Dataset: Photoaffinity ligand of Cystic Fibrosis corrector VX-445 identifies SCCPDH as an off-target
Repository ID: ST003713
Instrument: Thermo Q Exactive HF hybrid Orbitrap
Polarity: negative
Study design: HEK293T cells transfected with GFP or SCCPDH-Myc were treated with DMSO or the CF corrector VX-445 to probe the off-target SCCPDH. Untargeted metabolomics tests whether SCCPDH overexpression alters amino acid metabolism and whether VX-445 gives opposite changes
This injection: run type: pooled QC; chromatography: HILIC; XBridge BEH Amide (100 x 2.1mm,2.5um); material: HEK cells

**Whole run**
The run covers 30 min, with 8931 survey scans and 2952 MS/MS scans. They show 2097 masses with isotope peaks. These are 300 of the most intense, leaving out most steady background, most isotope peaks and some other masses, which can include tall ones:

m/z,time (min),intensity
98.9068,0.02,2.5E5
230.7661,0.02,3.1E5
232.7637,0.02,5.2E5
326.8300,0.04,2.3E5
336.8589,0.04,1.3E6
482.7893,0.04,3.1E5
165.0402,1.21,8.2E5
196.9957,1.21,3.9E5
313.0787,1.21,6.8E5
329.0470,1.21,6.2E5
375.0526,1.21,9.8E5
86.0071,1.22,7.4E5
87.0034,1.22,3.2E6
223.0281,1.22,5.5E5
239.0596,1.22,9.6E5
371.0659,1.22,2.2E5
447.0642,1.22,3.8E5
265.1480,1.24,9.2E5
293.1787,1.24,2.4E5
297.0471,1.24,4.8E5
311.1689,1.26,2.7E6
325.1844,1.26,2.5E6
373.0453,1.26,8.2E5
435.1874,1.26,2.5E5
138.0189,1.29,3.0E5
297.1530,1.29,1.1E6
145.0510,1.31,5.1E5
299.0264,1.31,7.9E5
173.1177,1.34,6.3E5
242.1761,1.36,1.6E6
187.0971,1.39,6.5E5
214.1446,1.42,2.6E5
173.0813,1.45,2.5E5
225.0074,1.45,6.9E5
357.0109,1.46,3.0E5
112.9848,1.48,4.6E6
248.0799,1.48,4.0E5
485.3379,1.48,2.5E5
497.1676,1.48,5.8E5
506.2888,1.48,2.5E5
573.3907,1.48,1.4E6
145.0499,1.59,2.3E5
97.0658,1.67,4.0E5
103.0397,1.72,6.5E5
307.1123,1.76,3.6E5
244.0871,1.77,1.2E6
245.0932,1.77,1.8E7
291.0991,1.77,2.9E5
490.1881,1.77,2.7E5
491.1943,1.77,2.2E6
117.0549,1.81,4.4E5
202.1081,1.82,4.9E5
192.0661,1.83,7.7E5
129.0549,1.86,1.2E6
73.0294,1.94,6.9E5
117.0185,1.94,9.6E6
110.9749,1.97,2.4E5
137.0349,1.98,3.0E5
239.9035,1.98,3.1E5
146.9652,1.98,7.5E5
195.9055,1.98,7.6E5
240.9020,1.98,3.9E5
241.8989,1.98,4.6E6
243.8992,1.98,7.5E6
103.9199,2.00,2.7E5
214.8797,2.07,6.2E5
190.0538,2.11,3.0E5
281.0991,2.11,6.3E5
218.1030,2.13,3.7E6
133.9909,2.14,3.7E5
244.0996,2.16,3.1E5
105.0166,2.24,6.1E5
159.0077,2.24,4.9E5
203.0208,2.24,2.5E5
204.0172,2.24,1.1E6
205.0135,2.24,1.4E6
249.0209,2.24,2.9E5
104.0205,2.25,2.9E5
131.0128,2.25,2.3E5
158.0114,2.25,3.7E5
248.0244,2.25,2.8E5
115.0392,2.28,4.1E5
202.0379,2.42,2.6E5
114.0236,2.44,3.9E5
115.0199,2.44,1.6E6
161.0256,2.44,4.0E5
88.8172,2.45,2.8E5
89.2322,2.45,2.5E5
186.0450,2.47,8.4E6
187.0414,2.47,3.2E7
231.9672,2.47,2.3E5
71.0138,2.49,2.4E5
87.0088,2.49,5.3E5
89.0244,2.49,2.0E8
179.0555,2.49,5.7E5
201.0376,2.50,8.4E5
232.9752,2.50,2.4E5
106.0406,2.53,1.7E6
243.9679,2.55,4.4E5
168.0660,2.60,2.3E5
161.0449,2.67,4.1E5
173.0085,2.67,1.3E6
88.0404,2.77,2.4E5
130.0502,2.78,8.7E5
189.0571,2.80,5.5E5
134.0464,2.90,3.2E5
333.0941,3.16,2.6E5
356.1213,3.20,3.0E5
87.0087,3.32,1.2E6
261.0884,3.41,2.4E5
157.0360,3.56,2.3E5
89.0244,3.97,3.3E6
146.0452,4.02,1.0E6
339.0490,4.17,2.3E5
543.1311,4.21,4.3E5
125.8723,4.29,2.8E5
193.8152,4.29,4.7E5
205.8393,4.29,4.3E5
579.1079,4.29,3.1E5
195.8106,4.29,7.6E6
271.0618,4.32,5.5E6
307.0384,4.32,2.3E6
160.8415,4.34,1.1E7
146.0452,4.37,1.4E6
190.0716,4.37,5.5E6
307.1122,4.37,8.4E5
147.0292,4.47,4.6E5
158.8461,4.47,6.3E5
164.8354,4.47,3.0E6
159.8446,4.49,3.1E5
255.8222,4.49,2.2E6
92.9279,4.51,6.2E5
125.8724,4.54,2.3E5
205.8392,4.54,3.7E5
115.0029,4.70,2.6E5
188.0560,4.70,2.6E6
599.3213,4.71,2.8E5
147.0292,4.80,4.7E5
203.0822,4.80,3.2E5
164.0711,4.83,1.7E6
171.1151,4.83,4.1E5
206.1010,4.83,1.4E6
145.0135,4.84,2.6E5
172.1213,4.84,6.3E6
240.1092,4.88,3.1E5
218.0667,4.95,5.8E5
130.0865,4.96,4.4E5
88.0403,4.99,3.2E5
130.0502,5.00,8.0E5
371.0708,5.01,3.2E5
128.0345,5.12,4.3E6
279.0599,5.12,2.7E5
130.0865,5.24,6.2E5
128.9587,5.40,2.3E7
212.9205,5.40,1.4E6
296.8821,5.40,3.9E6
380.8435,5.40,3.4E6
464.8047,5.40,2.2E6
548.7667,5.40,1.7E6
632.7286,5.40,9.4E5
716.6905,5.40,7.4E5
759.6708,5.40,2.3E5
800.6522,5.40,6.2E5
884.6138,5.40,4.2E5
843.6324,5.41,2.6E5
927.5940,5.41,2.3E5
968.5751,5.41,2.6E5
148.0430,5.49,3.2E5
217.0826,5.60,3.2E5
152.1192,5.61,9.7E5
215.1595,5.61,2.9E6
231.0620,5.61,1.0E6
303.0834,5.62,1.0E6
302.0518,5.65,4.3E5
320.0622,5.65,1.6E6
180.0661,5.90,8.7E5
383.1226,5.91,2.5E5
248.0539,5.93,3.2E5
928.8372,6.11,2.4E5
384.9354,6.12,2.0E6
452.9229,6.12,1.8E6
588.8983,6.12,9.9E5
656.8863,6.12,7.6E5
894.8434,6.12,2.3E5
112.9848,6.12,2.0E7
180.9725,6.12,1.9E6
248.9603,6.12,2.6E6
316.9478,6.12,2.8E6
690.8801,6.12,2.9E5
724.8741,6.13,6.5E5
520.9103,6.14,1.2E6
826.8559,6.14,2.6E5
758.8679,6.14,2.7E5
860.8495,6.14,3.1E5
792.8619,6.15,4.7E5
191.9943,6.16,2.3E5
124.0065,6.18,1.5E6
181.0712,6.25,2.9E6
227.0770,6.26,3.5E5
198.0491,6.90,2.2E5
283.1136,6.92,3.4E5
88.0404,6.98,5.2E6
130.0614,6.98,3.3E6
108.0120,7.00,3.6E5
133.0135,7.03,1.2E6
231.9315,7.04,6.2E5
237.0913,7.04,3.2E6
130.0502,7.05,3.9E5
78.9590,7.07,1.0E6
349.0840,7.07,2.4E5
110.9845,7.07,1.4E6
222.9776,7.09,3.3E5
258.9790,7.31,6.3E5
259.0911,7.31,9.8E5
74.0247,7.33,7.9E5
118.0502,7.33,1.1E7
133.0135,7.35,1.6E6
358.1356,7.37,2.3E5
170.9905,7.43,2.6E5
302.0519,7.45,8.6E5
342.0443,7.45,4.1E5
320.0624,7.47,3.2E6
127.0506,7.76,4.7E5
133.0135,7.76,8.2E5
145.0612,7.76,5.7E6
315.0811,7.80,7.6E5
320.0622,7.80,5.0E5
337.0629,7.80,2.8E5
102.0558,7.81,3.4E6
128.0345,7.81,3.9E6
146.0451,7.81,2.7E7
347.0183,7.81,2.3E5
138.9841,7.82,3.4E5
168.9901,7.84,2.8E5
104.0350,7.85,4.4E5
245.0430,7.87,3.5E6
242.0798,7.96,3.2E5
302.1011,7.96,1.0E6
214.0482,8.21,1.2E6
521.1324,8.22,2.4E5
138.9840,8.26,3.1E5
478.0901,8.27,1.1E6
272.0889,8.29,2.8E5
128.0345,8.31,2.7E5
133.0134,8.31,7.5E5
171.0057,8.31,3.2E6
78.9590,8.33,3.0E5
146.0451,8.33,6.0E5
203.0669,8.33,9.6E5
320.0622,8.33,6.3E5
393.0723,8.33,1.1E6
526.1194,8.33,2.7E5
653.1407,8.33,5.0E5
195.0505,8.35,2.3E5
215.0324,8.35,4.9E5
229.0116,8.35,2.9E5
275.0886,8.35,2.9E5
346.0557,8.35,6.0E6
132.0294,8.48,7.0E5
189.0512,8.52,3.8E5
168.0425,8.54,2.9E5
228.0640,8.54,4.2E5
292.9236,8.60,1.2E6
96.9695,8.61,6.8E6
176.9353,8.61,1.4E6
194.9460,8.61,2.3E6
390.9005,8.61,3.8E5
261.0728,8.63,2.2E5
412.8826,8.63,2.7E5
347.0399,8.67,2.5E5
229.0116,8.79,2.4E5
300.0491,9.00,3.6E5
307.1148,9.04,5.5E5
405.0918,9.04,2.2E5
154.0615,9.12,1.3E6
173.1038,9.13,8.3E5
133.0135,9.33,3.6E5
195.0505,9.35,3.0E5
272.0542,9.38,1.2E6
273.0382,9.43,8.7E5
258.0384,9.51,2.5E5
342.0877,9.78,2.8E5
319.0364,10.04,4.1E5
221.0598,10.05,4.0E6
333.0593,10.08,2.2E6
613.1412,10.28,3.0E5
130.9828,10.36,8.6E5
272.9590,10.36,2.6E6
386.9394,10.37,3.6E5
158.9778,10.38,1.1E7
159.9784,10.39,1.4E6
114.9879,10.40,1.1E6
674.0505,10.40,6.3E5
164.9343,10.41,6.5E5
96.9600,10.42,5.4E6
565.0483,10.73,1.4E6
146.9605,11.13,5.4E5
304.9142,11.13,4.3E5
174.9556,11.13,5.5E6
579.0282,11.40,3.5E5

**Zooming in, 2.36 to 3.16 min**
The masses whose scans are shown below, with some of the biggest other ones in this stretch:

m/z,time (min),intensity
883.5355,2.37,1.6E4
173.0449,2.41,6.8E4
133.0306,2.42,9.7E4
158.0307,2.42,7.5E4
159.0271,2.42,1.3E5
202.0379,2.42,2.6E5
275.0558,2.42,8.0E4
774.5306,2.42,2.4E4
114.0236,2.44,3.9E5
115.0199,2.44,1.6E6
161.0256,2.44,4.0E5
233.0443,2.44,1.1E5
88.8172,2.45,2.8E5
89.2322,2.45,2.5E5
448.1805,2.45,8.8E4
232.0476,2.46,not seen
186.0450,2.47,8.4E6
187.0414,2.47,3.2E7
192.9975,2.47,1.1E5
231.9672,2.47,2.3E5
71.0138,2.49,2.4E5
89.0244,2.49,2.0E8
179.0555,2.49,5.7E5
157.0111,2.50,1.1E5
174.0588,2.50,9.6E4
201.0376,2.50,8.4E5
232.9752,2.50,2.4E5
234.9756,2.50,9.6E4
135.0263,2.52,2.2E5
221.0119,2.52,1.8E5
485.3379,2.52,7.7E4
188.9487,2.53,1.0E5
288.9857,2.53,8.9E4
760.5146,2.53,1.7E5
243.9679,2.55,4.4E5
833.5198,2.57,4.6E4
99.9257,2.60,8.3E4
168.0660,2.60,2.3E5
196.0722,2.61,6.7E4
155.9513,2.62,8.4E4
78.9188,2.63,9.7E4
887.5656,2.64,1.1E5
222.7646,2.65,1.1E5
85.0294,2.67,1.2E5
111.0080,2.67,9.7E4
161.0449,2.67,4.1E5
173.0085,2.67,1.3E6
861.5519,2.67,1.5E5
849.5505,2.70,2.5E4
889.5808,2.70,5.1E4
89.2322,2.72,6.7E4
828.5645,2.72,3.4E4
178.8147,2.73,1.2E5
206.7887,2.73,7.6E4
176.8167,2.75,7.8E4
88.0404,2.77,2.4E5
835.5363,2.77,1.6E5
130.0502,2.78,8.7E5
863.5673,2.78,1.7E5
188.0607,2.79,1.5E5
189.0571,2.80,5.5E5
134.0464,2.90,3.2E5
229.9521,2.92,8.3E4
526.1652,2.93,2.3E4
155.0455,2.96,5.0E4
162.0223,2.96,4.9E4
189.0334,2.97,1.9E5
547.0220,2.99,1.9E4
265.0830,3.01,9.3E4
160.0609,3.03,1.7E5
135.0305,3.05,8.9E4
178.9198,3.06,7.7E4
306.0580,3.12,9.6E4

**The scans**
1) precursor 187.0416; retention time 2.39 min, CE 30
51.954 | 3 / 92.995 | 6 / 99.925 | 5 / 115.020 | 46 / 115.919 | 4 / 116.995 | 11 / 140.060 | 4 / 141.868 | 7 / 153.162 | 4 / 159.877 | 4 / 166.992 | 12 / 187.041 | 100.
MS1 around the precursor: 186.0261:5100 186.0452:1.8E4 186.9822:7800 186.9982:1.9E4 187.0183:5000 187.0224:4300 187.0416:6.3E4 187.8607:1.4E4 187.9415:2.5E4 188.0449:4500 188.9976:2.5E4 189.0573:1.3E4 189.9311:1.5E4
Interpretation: Formula candidates: C11H7O3-, score 0.23.

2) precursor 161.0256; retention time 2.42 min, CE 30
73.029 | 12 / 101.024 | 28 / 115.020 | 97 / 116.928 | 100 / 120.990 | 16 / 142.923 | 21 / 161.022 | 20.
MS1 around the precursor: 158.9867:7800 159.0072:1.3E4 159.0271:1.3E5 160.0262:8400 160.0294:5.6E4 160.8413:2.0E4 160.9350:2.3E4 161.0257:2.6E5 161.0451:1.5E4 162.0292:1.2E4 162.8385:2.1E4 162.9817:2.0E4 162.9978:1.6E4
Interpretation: Mass differences fit CH2O2 to 115.020.

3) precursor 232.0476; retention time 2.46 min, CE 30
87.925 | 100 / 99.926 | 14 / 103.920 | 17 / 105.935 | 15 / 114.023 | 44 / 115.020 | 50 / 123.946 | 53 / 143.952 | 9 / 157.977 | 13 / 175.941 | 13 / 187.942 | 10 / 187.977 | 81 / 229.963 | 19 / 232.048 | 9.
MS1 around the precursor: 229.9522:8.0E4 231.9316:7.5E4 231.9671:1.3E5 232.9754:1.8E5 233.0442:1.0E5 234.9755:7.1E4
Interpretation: Likely inorganic or metal-containing ion. (p = 0.65)

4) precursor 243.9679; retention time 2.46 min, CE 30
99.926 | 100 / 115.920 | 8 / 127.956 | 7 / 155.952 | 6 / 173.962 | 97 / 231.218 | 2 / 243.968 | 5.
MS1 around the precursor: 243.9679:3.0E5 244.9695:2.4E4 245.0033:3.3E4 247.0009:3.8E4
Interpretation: Likely inorganic or metal-containing ion. (p = 0.80)

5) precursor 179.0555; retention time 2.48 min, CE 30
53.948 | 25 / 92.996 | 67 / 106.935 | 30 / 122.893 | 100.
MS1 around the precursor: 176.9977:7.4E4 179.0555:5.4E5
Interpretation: Tentative composition C6H11O6-. This ion alone may not settle the call. Some main peaks are unassigned, so the spectrum may be mixed.

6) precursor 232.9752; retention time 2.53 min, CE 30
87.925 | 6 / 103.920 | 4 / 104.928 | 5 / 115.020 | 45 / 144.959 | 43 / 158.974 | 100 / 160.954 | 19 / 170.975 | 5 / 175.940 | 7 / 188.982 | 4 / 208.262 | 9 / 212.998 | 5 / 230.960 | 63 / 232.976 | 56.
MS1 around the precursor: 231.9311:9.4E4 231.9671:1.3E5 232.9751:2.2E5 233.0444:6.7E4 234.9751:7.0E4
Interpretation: Likely inorganic or metal-containing ion. (p = 0.80)

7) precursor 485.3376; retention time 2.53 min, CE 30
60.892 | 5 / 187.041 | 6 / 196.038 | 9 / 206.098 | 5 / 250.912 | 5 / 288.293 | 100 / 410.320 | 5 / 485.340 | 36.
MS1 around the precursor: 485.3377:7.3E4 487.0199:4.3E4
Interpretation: Formula candidates: C29H45N2O4-, score 0.17.

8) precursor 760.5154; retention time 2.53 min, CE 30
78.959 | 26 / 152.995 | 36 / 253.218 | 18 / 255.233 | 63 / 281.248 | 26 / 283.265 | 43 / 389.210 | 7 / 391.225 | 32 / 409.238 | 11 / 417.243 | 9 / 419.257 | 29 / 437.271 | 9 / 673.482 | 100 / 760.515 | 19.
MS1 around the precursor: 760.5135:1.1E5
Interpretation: Lipid: PS 34:1 (C40H76NO10P, [M-H]-).
Assigned peaks:
- 760.515 = precursor
- 419.257 = C21H40O6P-
- 283.265 = C18H35O2-
- 281.248 = C18H33O2-
- 255.233 = C16H31O2-
- 253.218 = C16H29O2-
- 152.995 = C3H6O5P-
- 78.959 = O3P-

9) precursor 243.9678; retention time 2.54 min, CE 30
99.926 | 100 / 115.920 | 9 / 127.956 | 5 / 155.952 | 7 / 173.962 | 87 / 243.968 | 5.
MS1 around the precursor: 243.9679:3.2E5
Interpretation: Likely inorganic or metal-containing ion. (p = 0.80)

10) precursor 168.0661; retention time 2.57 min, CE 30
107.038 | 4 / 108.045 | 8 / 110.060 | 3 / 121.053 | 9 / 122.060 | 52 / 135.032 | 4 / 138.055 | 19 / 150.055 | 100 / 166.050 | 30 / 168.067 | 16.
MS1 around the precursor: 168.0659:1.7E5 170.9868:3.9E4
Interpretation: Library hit: pyridoxine; C8H11NO3; [M-H]-; Cc1ncc(CO)c(CO)c1O. Compound class: Pyridines and derivatives.
Assigned peaks:
- 168.067 = precursor
- 150.055 = C8H8NO2- (loss of H2O)
- 138.055 = C7H8NO2- (loss of CH2O)
- 122.060 = C7H8NO- (loss of CH2O2)
- 108.045 = C6H6NO- (loss of C2H4O2)

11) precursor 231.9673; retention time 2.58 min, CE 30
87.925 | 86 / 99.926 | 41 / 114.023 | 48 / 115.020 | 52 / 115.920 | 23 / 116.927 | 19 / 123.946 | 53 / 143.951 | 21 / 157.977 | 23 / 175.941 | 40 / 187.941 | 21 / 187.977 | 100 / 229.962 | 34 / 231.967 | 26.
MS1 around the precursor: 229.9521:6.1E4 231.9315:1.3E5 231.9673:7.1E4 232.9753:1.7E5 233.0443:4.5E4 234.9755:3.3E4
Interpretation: Likely inorganic or metal-containing ion. (p = 0.80) The spectrum may be mixed.

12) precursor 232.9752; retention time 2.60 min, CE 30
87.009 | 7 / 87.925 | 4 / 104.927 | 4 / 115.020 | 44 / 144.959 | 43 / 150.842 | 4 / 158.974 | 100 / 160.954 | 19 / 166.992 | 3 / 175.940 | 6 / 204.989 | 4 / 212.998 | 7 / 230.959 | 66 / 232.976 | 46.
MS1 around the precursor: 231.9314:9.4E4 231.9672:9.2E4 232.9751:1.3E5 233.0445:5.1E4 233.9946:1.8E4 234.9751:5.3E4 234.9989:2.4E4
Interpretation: Likely inorganic or metal-containing ion. (p = 0.80)

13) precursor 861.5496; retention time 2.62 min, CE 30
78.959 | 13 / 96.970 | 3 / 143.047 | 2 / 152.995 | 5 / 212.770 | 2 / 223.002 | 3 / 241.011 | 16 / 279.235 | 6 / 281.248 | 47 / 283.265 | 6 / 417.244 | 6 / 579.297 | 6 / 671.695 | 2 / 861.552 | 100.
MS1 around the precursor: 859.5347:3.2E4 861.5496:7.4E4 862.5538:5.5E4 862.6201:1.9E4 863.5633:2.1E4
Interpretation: [M-H]- of PI 18:1_18:1, C45H83O13P (rule-based lipid annotation). Chain lengths come from the fragments; sn-positions and double-bond positions are open.
Assigned peaks:
- 861.552 = precursor
- 283.265 = C18H35O2-
- 281.248 = C18H33O2-
- 279.235 = C18H31O2-
- 152.995 = C3H6O5P-
- 143.047 = C3H12O4P-
- 96.970 = H2O4P-
- 78.959 = O3P-

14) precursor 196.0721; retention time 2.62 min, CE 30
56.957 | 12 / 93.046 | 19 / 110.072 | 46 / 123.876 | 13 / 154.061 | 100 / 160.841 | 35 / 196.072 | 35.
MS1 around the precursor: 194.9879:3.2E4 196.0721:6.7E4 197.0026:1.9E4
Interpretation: Tentatively N-Acetylhistidine, CC(=O)NC(Cc1cnc[nH]1)C(=O)O or a related isomer (C8H11N3O3, [M-H]-). (p = 0.51).
Assigned peaks:
- 196.072 = precursor
- 154.061 = C6H8N3O2- (loss of C2H2O)
- 110.072 = C5H8N3- (loss of C3H2O3)
- 93.046 = C5H5N2-
Chance of each structure for C8H11N3O3 [M-H]-:
- N-Acetylhistidine, CC(=O)NC(Cc1cnc[nH]1)C(=O)O (43%)
- something else (57%)

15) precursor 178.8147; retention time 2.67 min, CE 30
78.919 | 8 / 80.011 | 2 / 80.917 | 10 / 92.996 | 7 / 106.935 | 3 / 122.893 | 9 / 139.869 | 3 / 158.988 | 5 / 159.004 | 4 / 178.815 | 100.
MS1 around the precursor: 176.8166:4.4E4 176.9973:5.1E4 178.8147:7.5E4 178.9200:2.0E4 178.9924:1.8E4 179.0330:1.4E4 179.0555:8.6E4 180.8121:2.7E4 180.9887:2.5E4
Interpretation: Likely inorganic or metal-containing ion. (p = 0.80) The spectrum may be mixed.

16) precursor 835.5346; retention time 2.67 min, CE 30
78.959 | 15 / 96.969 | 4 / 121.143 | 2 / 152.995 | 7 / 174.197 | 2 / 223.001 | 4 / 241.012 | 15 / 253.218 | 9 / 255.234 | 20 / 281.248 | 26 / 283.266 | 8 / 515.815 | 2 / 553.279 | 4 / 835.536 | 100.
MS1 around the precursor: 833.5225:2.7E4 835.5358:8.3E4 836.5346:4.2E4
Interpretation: PI 34:1, C43H81O13P, [M-H]-; phosphatidylinositol by its class-specific fragments. Only the total of carbons and double bonds is known.
Assigned peaks:
- 835.536 = precursor
- 283.266 = C18H35O2-
- 281.248 = C18H33O2-
- 255.234 = C16H31O2-
- 253.218 = C16H29O2-
- 152.995 = C3H6O5P-
- 96.969 = H2O4P-
- 78.959 = O3P-

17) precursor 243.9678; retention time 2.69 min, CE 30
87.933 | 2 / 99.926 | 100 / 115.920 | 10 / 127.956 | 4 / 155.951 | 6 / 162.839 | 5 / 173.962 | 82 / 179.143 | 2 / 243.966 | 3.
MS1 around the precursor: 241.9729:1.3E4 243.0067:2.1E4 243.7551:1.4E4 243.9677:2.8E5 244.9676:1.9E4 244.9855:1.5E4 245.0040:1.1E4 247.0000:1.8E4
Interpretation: Likely inorganic or metal-containing ion. (p = 0.80)

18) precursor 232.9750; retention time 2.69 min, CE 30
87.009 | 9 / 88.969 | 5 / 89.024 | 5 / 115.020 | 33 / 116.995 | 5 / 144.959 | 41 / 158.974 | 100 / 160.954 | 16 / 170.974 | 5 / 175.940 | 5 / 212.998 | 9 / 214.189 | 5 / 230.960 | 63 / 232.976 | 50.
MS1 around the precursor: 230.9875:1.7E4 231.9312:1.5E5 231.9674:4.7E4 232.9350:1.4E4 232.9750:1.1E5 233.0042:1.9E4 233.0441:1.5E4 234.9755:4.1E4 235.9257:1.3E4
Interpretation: Likely inorganic or metal-containing ion. (p = 0.80)

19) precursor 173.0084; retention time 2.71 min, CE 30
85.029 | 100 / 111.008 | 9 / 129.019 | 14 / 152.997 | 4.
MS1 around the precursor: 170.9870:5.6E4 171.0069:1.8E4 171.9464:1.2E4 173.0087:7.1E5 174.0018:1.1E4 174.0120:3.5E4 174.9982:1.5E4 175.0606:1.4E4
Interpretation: Likely Aconitic acid, O=C(O)C=C(CC(=O)O)C(=O)O (C6H6O6, [M-H]-). (p = 0.73).
Assigned peaks:
- 129.019 = C5H5O4- (loss of CO2)
- 111.008 = C5H3O3- (loss of CH2O3)
- 85.029 = C4H5O2- (loss of C2O4)
Chance of each structure for C6H6O6 [M-H]-:
- Aconitic acid, O=C(O)C=C(CC(=O)O)C(=O)O (73%)
- 3,4-dihydroxyhexa-2,4-dienedioic acid, O=C(O)C=C(O)C(O)=CC(=O)O (5%)
- prop-2-ene-1,1,3-tricarboxylic acid, O=C(O)C=CC(C(=O)O)C(=O)O (4%)
- something else (18%)

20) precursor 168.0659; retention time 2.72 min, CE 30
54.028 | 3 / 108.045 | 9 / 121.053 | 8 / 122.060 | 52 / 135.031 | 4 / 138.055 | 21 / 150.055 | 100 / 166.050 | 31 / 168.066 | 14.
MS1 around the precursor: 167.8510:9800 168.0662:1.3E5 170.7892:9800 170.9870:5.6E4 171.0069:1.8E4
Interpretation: Neutral formula C8H11NO3 ([M-H]-); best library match pyridoxine, SMILES Cc1ncc(CO)c(CO)c1O. Class: Pyridines and derivatives.
Assigned peaks:
- 168.066 = precursor
- 150.055 = C8H8NO2- (loss of H2O)
- 138.055 = C7H8NO2- (loss of CH2O)
- 122.060 = C7H8NO- (loss of CH2O2)
- 108.045 = C6H6NO- (loss of C2H4O2)

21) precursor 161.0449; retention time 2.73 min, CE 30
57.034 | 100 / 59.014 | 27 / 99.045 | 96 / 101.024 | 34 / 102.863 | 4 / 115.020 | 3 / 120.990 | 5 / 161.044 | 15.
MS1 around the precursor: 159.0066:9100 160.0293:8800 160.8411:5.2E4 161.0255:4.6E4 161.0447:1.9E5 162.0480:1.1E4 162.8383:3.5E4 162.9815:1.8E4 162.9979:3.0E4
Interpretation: Ion formula C6H9O5-; adduct and structure open. (p = 1.00). Class: Fatty Acyls.
Assigned peaks:
- 161.044 = precursor
- 101.024 = C4H5O3- (loss of C2H4O2)
- 99.045 = C5H7O2- (loss of CH2O3)
- 59.014 = C2H3O2-
- 57.034 = C3H5O-

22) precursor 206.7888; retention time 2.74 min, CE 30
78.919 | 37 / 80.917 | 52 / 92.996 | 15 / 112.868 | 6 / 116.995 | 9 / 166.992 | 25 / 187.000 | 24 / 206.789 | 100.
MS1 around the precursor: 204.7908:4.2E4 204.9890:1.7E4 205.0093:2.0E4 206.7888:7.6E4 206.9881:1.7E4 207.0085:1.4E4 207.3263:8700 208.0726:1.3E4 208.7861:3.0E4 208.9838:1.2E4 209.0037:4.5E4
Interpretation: Likely inorganic or metal-containing ion. (p = 0.80)

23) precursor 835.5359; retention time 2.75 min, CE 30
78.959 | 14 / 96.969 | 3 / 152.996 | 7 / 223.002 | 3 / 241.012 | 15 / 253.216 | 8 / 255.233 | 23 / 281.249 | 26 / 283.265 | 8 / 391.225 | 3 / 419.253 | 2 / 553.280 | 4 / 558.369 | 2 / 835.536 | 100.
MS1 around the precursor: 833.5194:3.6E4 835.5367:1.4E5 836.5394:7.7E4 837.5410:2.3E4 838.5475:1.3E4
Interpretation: Level 3: PI 16:0_18:1 | C43H81O13P | [M-H]-.
Assigned peaks:
- 835.536 = precursor
- 283.265 = C18H35O2-
- 281.249 = C18H33O2-
- 255.233 = C16H31O2-
- 253.216 = C16H29O2-
- 152.996 = C3H6O5P-
- 96.969 = H2O4P-
- 78.959 = O3P-

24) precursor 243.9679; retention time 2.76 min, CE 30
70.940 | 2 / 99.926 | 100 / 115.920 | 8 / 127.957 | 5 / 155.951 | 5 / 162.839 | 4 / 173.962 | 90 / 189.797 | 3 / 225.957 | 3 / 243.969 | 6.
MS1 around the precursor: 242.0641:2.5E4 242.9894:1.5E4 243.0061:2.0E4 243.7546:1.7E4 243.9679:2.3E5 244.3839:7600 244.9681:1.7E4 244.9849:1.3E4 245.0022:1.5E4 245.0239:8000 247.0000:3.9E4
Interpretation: Likely inorganic or metal-containing ion. (p = 0.80)

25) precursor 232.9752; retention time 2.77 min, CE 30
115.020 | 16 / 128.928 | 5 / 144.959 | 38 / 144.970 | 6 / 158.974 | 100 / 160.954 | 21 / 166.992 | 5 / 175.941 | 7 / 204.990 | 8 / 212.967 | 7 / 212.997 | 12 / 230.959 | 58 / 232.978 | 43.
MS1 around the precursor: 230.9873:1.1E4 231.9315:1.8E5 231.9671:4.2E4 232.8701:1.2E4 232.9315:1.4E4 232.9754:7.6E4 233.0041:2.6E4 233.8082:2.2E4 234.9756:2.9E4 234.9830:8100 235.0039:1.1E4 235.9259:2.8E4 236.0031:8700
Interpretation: Likely inorganic or metal-containing ion. (p = 0.80)

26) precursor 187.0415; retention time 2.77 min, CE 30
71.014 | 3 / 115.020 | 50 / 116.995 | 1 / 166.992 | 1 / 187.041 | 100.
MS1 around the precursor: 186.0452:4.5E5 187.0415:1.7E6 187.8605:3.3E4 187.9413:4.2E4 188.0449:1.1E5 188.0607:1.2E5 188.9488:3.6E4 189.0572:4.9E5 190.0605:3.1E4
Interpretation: Formula candidates: C11H7O3-, score 0.30; C8H11O3S-, score 0.09.

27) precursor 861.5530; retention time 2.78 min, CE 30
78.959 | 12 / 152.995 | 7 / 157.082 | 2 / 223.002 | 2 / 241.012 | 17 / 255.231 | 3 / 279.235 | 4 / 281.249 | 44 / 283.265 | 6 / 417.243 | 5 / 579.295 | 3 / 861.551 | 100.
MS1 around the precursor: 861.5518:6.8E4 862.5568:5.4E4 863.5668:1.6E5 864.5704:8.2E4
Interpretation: [M-H]- of PI 18:1_18:1, C45H83O13P (rule-based lipid annotation).
Assigned peaks:
- 861.551 = precursor
- 283.265 = C18H35O2-
- 281.249 = C18H33O2-
- 279.235 = C18H31O2-
- 255.231 = C16H31O2-
- 152.995 = C3H6O5P-
- 78.959 = O3P-

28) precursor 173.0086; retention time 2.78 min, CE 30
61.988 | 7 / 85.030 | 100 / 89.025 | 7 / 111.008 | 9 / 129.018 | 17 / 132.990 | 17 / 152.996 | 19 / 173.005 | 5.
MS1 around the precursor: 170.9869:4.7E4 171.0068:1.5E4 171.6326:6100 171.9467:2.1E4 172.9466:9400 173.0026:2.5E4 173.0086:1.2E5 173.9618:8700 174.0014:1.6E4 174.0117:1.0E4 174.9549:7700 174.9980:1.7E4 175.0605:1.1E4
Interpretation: Ion formula C6H5O6-; adduct and structure open. (p = 0.97).
Assigned peaks:
- 129.018 = C5H5O4- (loss of CO2)
- 111.008 = C5H3O3- (loss of CH2O3)
- 89.025 = C3H5O3- (loss of C3O3)
- 85.030 = C4H5O2- (loss of C2O4)

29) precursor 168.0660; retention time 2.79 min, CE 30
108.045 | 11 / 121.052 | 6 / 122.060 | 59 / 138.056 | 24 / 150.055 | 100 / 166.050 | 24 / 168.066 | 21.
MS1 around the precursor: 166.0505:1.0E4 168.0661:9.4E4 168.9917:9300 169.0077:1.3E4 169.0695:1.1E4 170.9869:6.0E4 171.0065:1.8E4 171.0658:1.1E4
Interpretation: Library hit: pyridoxine; C8H11NO3; [M-H]-; Cc1ncc(CO)c(CO)c1O. (Pyridines and derivatives).
Assigned peaks:
- 168.066 = precursor
- 150.055 = C8H8NO2- (loss of H2O)
- 138.056 = C7H8NO2- (loss of CH2O)
- 122.060 = C7H8NO- (loss of CH2O2)
- 108.045 = C6H6NO- (loss of C2H4O2)

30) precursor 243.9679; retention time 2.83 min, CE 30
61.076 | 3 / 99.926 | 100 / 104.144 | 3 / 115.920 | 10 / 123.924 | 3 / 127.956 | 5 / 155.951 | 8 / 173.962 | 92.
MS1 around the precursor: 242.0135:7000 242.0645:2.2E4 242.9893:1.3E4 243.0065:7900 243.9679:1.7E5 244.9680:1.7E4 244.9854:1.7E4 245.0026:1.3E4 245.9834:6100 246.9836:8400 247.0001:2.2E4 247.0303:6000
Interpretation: Likely inorganic or metal-containing ion. (p = 0.80)

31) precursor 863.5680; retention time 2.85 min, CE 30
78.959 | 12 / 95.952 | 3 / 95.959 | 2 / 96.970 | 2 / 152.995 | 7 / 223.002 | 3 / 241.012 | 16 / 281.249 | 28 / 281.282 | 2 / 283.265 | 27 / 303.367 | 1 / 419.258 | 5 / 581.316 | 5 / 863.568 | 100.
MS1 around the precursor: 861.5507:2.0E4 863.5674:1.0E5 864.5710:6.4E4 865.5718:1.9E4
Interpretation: [M-H]- of PI 18:0_18:1, C45H85O13P (rule-based lipid annotation). Double-bond positions are not determined.
Assigned peaks:
- 863.568 = precursor
- 283.265 = C18H35O2-
- 281.282 = C19H37O-
- 281.249 = C18H33O2-
- 152.995 = C3H6O5P-
- 96.970 = H2O4P-
- 78.959 = O3P-

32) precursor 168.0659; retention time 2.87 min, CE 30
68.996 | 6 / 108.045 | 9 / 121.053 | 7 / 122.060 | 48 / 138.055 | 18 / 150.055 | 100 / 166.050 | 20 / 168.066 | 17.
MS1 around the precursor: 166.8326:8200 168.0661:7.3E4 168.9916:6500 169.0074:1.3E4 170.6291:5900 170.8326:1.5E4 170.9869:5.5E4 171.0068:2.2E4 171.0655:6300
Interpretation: Neutral formula C8H11NO3 ([M-H]-); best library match pyridoxine, SMILES Cc1ncc(CO)c(CO)c1O. Class: Organoheterocyclic compounds / Pyridines and derivatives.
Assigned peaks:
- 168.066 = precursor
- 150.055 = C8H8NO2- (loss of H2O)
- 138.055 = C7H8NO2- (loss of CH2O)
- 122.060 = C7H8NO- (loss of CH2O2)
- 108.045 = C6H6NO- (loss of C2H4O2)

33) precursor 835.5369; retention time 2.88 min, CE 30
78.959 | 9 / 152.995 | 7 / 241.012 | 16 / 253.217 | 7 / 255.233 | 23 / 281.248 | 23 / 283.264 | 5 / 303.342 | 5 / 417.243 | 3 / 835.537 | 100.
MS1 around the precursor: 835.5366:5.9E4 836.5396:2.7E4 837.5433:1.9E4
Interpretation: PI 16:0_18:1, C43H81O13P, [M-H]-; phosphatidylinositol by its class-specific fragments.
Assigned peaks:
- 835.537 = precursor
- 283.264 = C18H35O2-
- 281.248 = C18H33O2-
- 255.233 = C16H31O2-
- 253.217 = C16H29O2-
- 152.995 = C3H6O5P-
- 78.959 = O3P-

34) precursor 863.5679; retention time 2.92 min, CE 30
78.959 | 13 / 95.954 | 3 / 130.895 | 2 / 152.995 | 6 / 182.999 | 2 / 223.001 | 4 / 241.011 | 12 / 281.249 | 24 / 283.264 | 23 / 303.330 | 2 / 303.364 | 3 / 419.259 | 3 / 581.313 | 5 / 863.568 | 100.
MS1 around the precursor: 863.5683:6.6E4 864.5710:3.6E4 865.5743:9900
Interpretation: The fragments point to phosphatidylinositol: PI 18:0_18:1, C45H85O13P, [M-H]-.
Assigned peaks:
- 863.568 = precursor
- 283.264 = C18H35O2-
- 281.249 = C18H33O2-
- 152.995 = C3H6O5P-
- 78.959 = O3P-

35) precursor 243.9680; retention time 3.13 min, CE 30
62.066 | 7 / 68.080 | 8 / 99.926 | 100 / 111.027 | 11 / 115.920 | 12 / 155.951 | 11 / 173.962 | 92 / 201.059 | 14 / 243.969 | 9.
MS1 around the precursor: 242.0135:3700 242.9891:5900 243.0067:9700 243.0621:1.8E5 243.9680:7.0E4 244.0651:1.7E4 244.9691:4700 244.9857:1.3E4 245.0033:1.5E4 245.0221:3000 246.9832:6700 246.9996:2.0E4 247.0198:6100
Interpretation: Likely inorganic or metal-containing ion. (p = 0.80)

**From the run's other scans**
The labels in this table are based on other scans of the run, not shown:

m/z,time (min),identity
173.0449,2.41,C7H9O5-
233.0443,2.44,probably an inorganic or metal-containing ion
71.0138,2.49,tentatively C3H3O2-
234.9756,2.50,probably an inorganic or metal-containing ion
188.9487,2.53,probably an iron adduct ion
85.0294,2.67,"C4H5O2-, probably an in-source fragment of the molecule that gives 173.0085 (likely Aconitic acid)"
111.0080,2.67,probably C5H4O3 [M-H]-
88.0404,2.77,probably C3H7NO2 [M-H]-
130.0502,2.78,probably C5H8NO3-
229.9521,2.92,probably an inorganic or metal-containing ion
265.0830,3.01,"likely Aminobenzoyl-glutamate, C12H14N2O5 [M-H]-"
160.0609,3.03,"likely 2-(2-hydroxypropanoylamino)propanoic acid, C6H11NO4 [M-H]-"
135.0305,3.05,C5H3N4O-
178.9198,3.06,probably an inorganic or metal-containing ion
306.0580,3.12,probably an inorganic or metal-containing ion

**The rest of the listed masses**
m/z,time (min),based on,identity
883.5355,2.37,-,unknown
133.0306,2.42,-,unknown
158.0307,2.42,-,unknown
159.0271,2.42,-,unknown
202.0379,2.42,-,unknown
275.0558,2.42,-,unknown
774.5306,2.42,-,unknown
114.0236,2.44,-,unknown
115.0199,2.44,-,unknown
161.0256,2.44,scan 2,unknown
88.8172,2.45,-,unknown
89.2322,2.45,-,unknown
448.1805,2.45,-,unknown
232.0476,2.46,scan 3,"probably an inorganic or metal-containing ion (not in the survey scan, so doubtful)"
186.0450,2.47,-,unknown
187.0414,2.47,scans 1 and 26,unknown
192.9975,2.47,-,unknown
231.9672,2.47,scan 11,probably an inorganic or metal-containing ion
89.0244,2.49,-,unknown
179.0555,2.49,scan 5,tentatively C6H11O6- (the spectrum may be mixed)
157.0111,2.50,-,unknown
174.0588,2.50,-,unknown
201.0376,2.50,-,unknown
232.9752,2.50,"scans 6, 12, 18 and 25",probably an inorganic or metal-containing ion
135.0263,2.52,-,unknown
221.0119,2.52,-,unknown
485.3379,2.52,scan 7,unknown
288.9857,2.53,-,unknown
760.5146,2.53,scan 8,"PS 34:1, C40H76NO10P [M-H]-"
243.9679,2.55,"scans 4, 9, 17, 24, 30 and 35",probably an inorganic or metal-containing ion
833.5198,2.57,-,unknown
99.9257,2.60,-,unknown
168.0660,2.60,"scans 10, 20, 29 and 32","putatively pyridoxine, C8H11NO3 [M-H]-"
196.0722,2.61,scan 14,"tentatively N-Acetylhistidine or an isomer, C8H11N3O3 [M-H]-"
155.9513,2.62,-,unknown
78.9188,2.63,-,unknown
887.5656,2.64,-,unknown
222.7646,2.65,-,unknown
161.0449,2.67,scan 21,C6H9O5-
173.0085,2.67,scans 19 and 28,"likely Aconitic acid, C6H6O6 [M-H]-"
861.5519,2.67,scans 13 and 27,"PI 18:1_18:1, C45H83O13P [M-H]-"
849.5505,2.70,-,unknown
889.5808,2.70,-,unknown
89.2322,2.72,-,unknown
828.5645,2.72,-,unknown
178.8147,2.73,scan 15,probably an inorganic or metal-containing ion
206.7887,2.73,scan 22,probably an inorganic or metal-containing ion
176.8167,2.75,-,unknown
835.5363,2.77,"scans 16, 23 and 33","PI 34:1, C43H81O13P [M-H]-"
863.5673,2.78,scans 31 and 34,"PI 18:0_18:1, C45H85O13P [M-H]-"
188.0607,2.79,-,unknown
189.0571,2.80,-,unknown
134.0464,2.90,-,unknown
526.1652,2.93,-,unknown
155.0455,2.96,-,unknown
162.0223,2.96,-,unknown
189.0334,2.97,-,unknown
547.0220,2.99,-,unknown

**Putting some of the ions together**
- At 2.67 min, 2 masses probably come from one molecule, likely Aconitic acid (C6H6O6): 173.0085 [M-H]- and 85.0294 fragment.